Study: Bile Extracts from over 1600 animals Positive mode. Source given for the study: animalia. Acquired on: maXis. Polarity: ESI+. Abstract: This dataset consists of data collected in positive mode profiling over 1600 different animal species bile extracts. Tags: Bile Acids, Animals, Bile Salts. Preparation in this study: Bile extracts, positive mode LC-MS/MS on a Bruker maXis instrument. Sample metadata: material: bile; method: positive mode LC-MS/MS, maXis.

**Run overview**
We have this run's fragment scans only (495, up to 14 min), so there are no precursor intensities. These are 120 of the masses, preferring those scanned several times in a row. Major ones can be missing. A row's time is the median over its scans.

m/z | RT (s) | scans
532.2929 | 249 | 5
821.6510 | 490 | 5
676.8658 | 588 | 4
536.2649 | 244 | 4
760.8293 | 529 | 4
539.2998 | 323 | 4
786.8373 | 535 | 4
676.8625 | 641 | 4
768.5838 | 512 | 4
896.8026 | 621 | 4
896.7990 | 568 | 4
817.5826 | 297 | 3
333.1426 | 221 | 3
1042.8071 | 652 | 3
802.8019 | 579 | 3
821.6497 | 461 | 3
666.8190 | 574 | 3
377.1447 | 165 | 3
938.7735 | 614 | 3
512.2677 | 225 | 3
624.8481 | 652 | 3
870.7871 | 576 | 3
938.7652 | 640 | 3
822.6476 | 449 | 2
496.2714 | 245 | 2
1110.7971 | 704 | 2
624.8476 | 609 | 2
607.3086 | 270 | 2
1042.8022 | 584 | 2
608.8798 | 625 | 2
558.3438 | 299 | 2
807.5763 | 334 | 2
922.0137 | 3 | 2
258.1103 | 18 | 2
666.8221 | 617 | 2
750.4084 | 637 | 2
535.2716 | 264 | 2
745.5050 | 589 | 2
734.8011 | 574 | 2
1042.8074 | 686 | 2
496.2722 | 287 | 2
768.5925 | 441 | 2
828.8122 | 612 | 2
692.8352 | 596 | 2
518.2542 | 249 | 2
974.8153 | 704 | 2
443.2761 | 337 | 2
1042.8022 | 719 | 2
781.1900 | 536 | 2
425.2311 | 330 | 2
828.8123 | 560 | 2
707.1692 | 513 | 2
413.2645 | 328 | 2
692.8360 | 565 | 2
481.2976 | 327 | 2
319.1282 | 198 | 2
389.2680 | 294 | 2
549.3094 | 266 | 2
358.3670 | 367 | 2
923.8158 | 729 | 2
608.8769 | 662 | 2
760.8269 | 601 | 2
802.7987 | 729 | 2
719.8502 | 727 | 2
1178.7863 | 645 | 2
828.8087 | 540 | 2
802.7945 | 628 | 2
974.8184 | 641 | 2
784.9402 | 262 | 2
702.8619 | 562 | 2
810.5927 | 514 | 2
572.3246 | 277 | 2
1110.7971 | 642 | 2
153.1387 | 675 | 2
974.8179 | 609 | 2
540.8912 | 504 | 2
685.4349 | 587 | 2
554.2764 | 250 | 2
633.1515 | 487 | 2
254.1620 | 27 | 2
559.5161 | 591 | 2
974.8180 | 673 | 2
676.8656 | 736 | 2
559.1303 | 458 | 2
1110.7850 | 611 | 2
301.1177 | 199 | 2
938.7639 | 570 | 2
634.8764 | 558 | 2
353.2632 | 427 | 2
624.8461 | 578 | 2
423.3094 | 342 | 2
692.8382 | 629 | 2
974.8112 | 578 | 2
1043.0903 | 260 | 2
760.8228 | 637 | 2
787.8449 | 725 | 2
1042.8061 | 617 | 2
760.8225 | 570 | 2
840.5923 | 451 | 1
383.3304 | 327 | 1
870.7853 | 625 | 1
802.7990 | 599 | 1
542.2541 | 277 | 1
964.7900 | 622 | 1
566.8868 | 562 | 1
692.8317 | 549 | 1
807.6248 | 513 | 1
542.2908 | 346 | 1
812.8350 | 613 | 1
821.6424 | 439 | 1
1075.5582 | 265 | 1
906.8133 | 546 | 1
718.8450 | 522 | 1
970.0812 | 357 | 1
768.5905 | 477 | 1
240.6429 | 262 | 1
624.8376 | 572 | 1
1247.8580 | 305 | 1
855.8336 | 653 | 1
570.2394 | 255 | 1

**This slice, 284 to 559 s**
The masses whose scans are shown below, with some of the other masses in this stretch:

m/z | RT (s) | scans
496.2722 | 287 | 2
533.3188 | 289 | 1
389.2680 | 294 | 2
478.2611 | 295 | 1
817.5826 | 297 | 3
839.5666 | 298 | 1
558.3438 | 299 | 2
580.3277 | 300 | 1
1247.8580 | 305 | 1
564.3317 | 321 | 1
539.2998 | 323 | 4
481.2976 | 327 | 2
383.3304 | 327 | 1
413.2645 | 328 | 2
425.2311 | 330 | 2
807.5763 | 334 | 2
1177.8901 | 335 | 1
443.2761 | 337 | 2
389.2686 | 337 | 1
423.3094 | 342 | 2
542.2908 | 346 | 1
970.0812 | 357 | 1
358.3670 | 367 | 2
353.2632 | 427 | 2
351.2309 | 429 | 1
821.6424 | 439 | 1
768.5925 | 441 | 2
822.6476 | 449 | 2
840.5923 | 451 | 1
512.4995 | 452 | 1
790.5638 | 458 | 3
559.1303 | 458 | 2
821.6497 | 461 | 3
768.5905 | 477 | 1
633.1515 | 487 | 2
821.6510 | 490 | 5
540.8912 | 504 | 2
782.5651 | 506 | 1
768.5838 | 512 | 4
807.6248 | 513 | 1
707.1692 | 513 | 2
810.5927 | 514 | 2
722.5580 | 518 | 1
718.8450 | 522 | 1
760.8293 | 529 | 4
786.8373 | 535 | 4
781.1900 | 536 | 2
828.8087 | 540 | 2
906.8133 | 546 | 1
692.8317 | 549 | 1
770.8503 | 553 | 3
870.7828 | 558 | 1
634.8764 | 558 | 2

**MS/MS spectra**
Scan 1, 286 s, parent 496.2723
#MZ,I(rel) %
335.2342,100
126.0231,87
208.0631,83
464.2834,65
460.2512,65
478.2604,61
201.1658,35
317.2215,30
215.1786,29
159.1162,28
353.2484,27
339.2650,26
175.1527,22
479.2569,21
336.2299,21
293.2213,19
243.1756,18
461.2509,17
Ion formula C26H42NO6S+; adduct and structure open. (p = 0.99). Class: Steroids and steroid derivatives.
Peaks:
126.0231 C2H8NO3S+
159.1162 C12H15+
175.1527 C10H23S+
208.0631 C7H14NO4S+
215.1786 C16H23+
335.2342 C24H31O+
336.2299 C23H30NO+
339.2650 C24H35O+ (loss of C2H7NO5S)
460.2512 C26H38NO4S+ (loss of 2 H2O)
478.2604 C26H40NO5S+ (loss of H2O)

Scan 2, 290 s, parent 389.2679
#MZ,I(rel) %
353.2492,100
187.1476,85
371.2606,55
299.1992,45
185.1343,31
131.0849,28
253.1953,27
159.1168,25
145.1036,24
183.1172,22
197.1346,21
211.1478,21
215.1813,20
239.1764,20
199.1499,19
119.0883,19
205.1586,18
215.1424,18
Ion formula probably C24H37O4+. (p = 0.90).
Peaks:
131.0849 C10H11+
159.1168 C12H15+
183.1172 C14H15+
185.1343 C14H17+
187.1476 C14H19+
199.1499 C15H19+ (loss of C9H18O4)
205.1586 C14H21O+ (loss of C10H16O3)
211.1478 C16H19+ (loss of C8H18O4)
215.1424 C15H19O+ (loss of C9H18O3)
215.1813 C16H23+ (loss of C8H14O4)
239.1764 C18H23+ (loss of C6H14O4)
253.1953 C19H25+ (loss of C5H12O4)
299.1992 C20H27O2+ (loss of C4H10O2)
353.2492 C24H33O2+ (loss of 2 H2O)
371.2606 C24H35O3+ (loss of H2O)

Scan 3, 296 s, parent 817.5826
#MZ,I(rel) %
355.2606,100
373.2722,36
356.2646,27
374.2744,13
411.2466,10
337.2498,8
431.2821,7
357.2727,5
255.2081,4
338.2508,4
Ion formula C48H81O10+; adduct and structure open. (p = 1.00). Class: Steroids and steroid derivatives.
Peaks:
255.2081 C19H27+
337.2498 C24H33O+
355.2606 C24H35O2+
373.2722 C24H37O3+
431.2821 C26H39O5+

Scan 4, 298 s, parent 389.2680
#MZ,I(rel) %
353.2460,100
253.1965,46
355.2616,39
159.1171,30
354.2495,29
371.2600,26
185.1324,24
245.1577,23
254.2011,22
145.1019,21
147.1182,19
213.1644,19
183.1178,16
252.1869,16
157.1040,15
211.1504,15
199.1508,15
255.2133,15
Ion formula C24H37O4+; adduct and structure open. (p = 1.00). Class: Steroids and steroid derivatives.
Peaks:
145.1019 C11H13+
147.1182 C11H15+
159.1171 C12H15+
183.1178 C14H15+
185.1324 C14H17+
213.1644 C16H21+ (loss of C8H16O4)
253.1965 C19H25+ (loss of C5H12O4)
255.2133 C19H27+ (loss of C5H10O4)
353.2460 C24H33O2+ (loss of 2 H2O)
371.2600 C24H35O3+ (loss of H2O)

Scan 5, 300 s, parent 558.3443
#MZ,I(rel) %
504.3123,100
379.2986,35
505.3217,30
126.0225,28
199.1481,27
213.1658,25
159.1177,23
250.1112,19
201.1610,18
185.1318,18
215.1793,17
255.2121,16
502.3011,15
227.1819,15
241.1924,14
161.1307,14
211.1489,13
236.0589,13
Ion C29H52NO7S+, likely [M+H]+ of C29H51NO7S; structure open. (p = 0.89). Class: Steroids and steroid derivatives.
Peaks:
126.0225 C2H8NO3S+
159.1177 C12H15+
161.1307 C12H17+
185.1318 C14H17+
199.1481 C15H19+
215.1793 C16H23+
227.1819 C14H27S+
236.0589 C8H14NO5S+
241.1924 C18H25+
250.1112 C10H20NO4S+
504.3123 C29H46NO4S+ (loss of 3 H2O)
505.3217 C26H49O7S+ (loss of C3H3N)
Structure candidates for C29H51NO7S [M+H]+, most likely first:
0.44 CC(CCCC(C)C1CCC2C3C(O)CC4CC(O)CCC4(C)C3CC(O)C12C)C(=O)NCCS(=O)(=O)O
0.56 something else

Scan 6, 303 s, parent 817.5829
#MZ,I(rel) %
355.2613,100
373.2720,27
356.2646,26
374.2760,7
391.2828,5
Ion formula C48H81O10+; adduct and structure open. (p = 1.00). Class: Steroids and steroid derivatives.
Peaks:
355.2613 C24H35O2+
373.2720 C24H37O3+
391.2828 C24H39O4+

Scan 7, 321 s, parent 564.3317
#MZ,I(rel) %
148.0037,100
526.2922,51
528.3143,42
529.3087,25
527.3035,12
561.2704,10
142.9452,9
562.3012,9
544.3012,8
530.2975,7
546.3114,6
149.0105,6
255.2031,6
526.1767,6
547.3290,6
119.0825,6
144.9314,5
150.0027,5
Ion C29H51NNaO6S+, likely [M+Na]+ of C29H51NO6S; structure open. (p = 0.93). Class: Steroids and steroid derivatives.
Peaks:
150.0027 C3H4NO6+
Structure candidates for C29H51NO6S [M+Na]+, most likely first:
0.12 3alpha,7alpha-dihydroxy-5beta-cholestan-26-oyl taurine, CC(CCCC(C)C1CCC2C3C(O)CC4CC(O)CCC4(C)C3CCC12C)C(=O)NCCS(=O)(=O)O
0.08 CC(CCCCCC(=O)NCCS(=O)(=O)O)C1CCC2C3CCC4CC(O)CCC4(C)C3CC(O)C12C (in silico)
0.80 something else

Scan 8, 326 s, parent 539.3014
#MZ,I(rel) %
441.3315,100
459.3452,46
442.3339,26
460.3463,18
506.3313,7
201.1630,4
Ion C27H48NaO7S+, likely [M+Na]+ of C27H48O7S; structure open. (p = 0.96). Class: Steroids and steroid derivatives.
Peaks:
441.3315 C27H46NaO3+ (loss of H2O4S)
459.3452 C27H48NaO4+ (loss of SO3)

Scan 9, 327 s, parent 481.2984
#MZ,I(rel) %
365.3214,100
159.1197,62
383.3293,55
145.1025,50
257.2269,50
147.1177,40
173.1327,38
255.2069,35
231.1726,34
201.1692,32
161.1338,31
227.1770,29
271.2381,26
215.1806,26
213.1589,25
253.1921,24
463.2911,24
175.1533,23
Ion C27H45O5S+, likely [M+H-2H2O]+ of C27H48O7S; structure open. (p = 0.91). Class: Steroids and steroid derivatives.
Peaks:
147.1177 C11H15+
159.1197 C9H19S+
173.1327 C13H17+
201.1692 C12H25S+
227.1770 C17H23+
231.1726 C16H23O+
253.1921 C19H25+
365.3214 C24H45S+ (loss of C3O5)
383.3293 C27H43O+ (loss of H2O4S)
463.2911 C27H43O4S+ (loss of H2O)
Structure candidates for C27H48O7S [M+H-2H2O]+, most likely first:
0.10 CC(CCCC(C)C1CCC2C3C(O)CC4CC(O)CCC4(C)C3CC(O)C12C)COS(=O)(=O)O (in silico)
0.90 something else

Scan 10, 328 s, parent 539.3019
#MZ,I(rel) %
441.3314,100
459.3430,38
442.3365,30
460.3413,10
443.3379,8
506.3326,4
Ion C27H48NaO7S+, likely [M+Na]+ of C27H48O7S; structure open. (p = 0.96). Class: Steroids and steroid derivatives.
Peaks:
441.3314 C27H46NaO3+ (loss of H2O4S)
459.3430 C27H48NaO4+ (loss of SO3)

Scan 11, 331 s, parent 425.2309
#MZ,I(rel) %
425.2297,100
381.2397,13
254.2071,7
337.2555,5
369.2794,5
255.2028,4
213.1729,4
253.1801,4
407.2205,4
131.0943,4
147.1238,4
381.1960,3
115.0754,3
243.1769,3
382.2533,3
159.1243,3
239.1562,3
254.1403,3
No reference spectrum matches. Formula: undetermined. Losses from the precursor: H2O to 407.2205, CO2 to 381.2397. By mass alone: 147.1238 C5H15N4O+.

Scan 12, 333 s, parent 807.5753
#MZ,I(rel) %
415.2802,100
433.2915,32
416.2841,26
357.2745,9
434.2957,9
Ion formula C48H80NaO8+; adduct and structure open. (p = 1.00) Class: Steroids and steroid derivatives.

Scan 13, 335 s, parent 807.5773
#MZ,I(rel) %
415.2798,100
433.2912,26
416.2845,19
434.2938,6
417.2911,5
Ion formula C48H80NaO8+; adduct and structure open. (p = 1.00) Class: Steroids and steroid derivatives.

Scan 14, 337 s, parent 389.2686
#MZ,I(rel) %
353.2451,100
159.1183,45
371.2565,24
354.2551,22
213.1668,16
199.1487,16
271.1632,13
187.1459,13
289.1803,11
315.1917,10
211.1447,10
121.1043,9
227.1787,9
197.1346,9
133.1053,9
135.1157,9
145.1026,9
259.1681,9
Ion formula C24H37O4+; adduct and structure open. (p = 0.99). Class: Steroids and steroid derivatives.
Peaks:
135.1157 C10H15+
145.1026 C11H13+
159.1183 C12H15+
187.1459 C14H19+
199.1487 C15H19+ (loss of C9H18O4)
227.1787 C17H23+ (loss of C7H14O4)
259.1681 C17H23O2+ (loss of C7H14O2)
289.1803 C18H25O3+ (loss of C6H12O)
315.1917 C20H27O3+ (loss of C4H10O)
353.2451 C24H33O2+ (loss of 2 H2O)
371.2565 C24H35O3+ (loss of H2O)

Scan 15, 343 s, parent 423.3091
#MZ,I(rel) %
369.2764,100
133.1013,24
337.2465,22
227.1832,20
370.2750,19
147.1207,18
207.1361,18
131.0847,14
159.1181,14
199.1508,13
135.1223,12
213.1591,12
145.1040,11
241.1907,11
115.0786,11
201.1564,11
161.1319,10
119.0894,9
Ion formula C25H43O5+; adduct and structure open. (p = 0.97). Class: Steroids and steroid derivatives.
Peaks:
131.0847 C10H11+
133.1013 C10H13+
159.1181 C12H15+
161.1319 C12H17+
207.1361 C13H19O2+
369.2764 C25H37O2+ (loss of 3 H2O)
Structure candidates for C25H42O5 [M+H]+, most likely first:
0.15 Cholic Acid, Methyl Ester, COC(=O)CCC(C)C1CCC2C3C(O)CC4CC(O)CCC4(C)C3CC(O)C12C
0.15 COC(=O)CCC(C)C1CC(O)C2C3C(O)CC4CC(O)CCC4(C)C3CCC12C
0.07 CC(CCC(=O)O)C1CCC2C1(C)C(O)CC1C3(C)CCC(O)CC3CC(O)C12C
0.63 something else

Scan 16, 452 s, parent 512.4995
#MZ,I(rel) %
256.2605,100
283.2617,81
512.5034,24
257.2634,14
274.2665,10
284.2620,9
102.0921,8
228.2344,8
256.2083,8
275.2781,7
Ion formula C32H66NO3+; adduct and structure open. (p = 0.99).
Peaks:
102.0921 C5H12NO+
228.2344 C14H30NO+
256.2605 C16H34NO+
283.2617 C18H35O2+
512.5034 precursor

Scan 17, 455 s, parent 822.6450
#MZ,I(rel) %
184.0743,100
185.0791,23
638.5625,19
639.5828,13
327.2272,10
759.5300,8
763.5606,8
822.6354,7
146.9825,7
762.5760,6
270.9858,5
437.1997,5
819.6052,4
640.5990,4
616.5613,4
A weak lead: SM 43:5;O2, C48H89N2O6P, [M+H]+. The selected precursor is its M+1 isotope peak. (p = 0.54)

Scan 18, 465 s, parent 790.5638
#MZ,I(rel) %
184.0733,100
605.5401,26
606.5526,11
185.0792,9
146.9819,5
A weak lead: PC 34:2;O2, C42H80NO10P, [M+H]+. (p = 0.56).
Peaks:
606.5526 C35H77NO4P+ (loss of C7H4O6)

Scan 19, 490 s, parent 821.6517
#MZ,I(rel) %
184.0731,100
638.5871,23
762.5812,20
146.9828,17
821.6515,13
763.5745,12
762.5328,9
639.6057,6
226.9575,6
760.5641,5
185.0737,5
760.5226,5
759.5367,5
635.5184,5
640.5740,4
Ion formula C46H91N2NaO6P+; adduct and structure open. (p = 0.97).
Peaks:
762.5812 C43H82NNaO6P+ (loss of C3H9N)
763.5745 C42H81N2NaO6P+ (loss of C4H10)
821.6515 precursor

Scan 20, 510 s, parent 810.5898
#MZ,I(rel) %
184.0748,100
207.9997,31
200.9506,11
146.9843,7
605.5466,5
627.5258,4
Ion formula C44H86NNaO8P+; adduct and structure open. (p = 0.95). Class: Glycerophospholipids.
Peaks:
146.9843 C4H4O4P+

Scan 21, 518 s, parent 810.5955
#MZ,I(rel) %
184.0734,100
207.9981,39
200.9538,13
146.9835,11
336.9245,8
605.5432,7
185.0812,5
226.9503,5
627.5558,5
Ion C46H85NO8P+, likely [M+H]+ of C46H84NO8P; structure open. (p = 0.87). Class: Glycerophospholipids.
Peaks:
146.9835 C4H4O4P+
185.0812 C9H13O4+
207.9981 C5H7NO6P+

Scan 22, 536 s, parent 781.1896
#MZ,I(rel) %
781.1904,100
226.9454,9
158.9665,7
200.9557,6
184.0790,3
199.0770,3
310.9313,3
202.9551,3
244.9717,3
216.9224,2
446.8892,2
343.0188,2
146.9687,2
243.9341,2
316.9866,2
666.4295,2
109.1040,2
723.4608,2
Reads as siloxane background ion. A better scan would help confirm this. (p = 0.93)

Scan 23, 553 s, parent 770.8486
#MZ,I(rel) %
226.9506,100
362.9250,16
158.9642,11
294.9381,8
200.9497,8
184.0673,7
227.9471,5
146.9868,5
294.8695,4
Reads as salt cluster ion. A better scan would help confirm this. (p = 0.88)

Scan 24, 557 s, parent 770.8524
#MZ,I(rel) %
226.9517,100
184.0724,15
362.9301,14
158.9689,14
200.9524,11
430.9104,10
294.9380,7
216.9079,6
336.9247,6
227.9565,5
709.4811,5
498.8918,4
Reads as salt cluster ion. (p = 0.90)

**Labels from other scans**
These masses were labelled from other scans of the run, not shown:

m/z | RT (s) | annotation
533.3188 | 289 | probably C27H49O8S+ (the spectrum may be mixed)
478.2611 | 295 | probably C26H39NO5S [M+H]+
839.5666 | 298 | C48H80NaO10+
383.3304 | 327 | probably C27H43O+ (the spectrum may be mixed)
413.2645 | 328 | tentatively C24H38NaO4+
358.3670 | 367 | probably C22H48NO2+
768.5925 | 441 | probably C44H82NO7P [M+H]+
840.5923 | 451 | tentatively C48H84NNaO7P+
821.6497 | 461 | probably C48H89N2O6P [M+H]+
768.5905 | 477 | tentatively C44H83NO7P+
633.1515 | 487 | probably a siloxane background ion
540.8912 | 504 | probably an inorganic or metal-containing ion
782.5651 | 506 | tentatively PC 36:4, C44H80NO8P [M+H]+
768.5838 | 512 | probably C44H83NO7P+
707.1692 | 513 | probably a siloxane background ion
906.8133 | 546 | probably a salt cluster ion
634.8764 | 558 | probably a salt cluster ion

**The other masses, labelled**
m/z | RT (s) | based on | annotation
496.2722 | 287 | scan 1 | C26H42NO6S+
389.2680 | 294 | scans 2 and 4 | tentatively C24H37O4+
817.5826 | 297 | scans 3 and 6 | C48H81O10+
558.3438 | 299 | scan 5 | probably C29H51NO7S [M+H]+
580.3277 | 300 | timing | probably [M+Na]+ of the molecule that gives 558.3438 (C29H51NO7S)
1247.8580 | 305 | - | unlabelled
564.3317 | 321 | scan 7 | probably C29H51NO6S [M+Na]+
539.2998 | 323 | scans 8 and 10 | probably C27H48O7S [M+Na]+
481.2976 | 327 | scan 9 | probably C27H48O7S [M+H-2H2O]+
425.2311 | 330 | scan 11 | unlabelled
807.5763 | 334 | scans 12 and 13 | C48H80NaO8+
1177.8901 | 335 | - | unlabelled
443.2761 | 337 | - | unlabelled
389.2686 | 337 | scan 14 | C24H37O4+
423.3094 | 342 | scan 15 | C25H43O5+
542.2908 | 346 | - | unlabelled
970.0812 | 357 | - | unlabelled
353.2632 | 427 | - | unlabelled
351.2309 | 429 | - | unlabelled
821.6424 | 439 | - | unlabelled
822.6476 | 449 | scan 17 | perhaps an isotope peak of C48H90N2O6P+
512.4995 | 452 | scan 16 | C32H66NO3+
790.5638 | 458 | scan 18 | tentatively PC 34:2;O2, C42H80NO10P [M+H]+
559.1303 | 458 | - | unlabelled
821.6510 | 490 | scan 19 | C46H91N2NaO6P+
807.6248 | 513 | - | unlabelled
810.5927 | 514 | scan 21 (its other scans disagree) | probably C46H84NO8P [M+H]+
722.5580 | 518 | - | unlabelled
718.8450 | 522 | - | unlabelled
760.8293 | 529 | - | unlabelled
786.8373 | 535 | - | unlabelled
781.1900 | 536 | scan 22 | probably a siloxane background ion
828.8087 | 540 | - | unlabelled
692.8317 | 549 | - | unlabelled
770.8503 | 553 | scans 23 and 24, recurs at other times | probably a salt cluster ion (perhaps background, or a peak's tail)
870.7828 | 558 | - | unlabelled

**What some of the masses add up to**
- At 299 s, 2 masses probably come from one molecule, C29H51NO7S: 558.3438 [M+H]+ and 580.3277 [M+Na]+.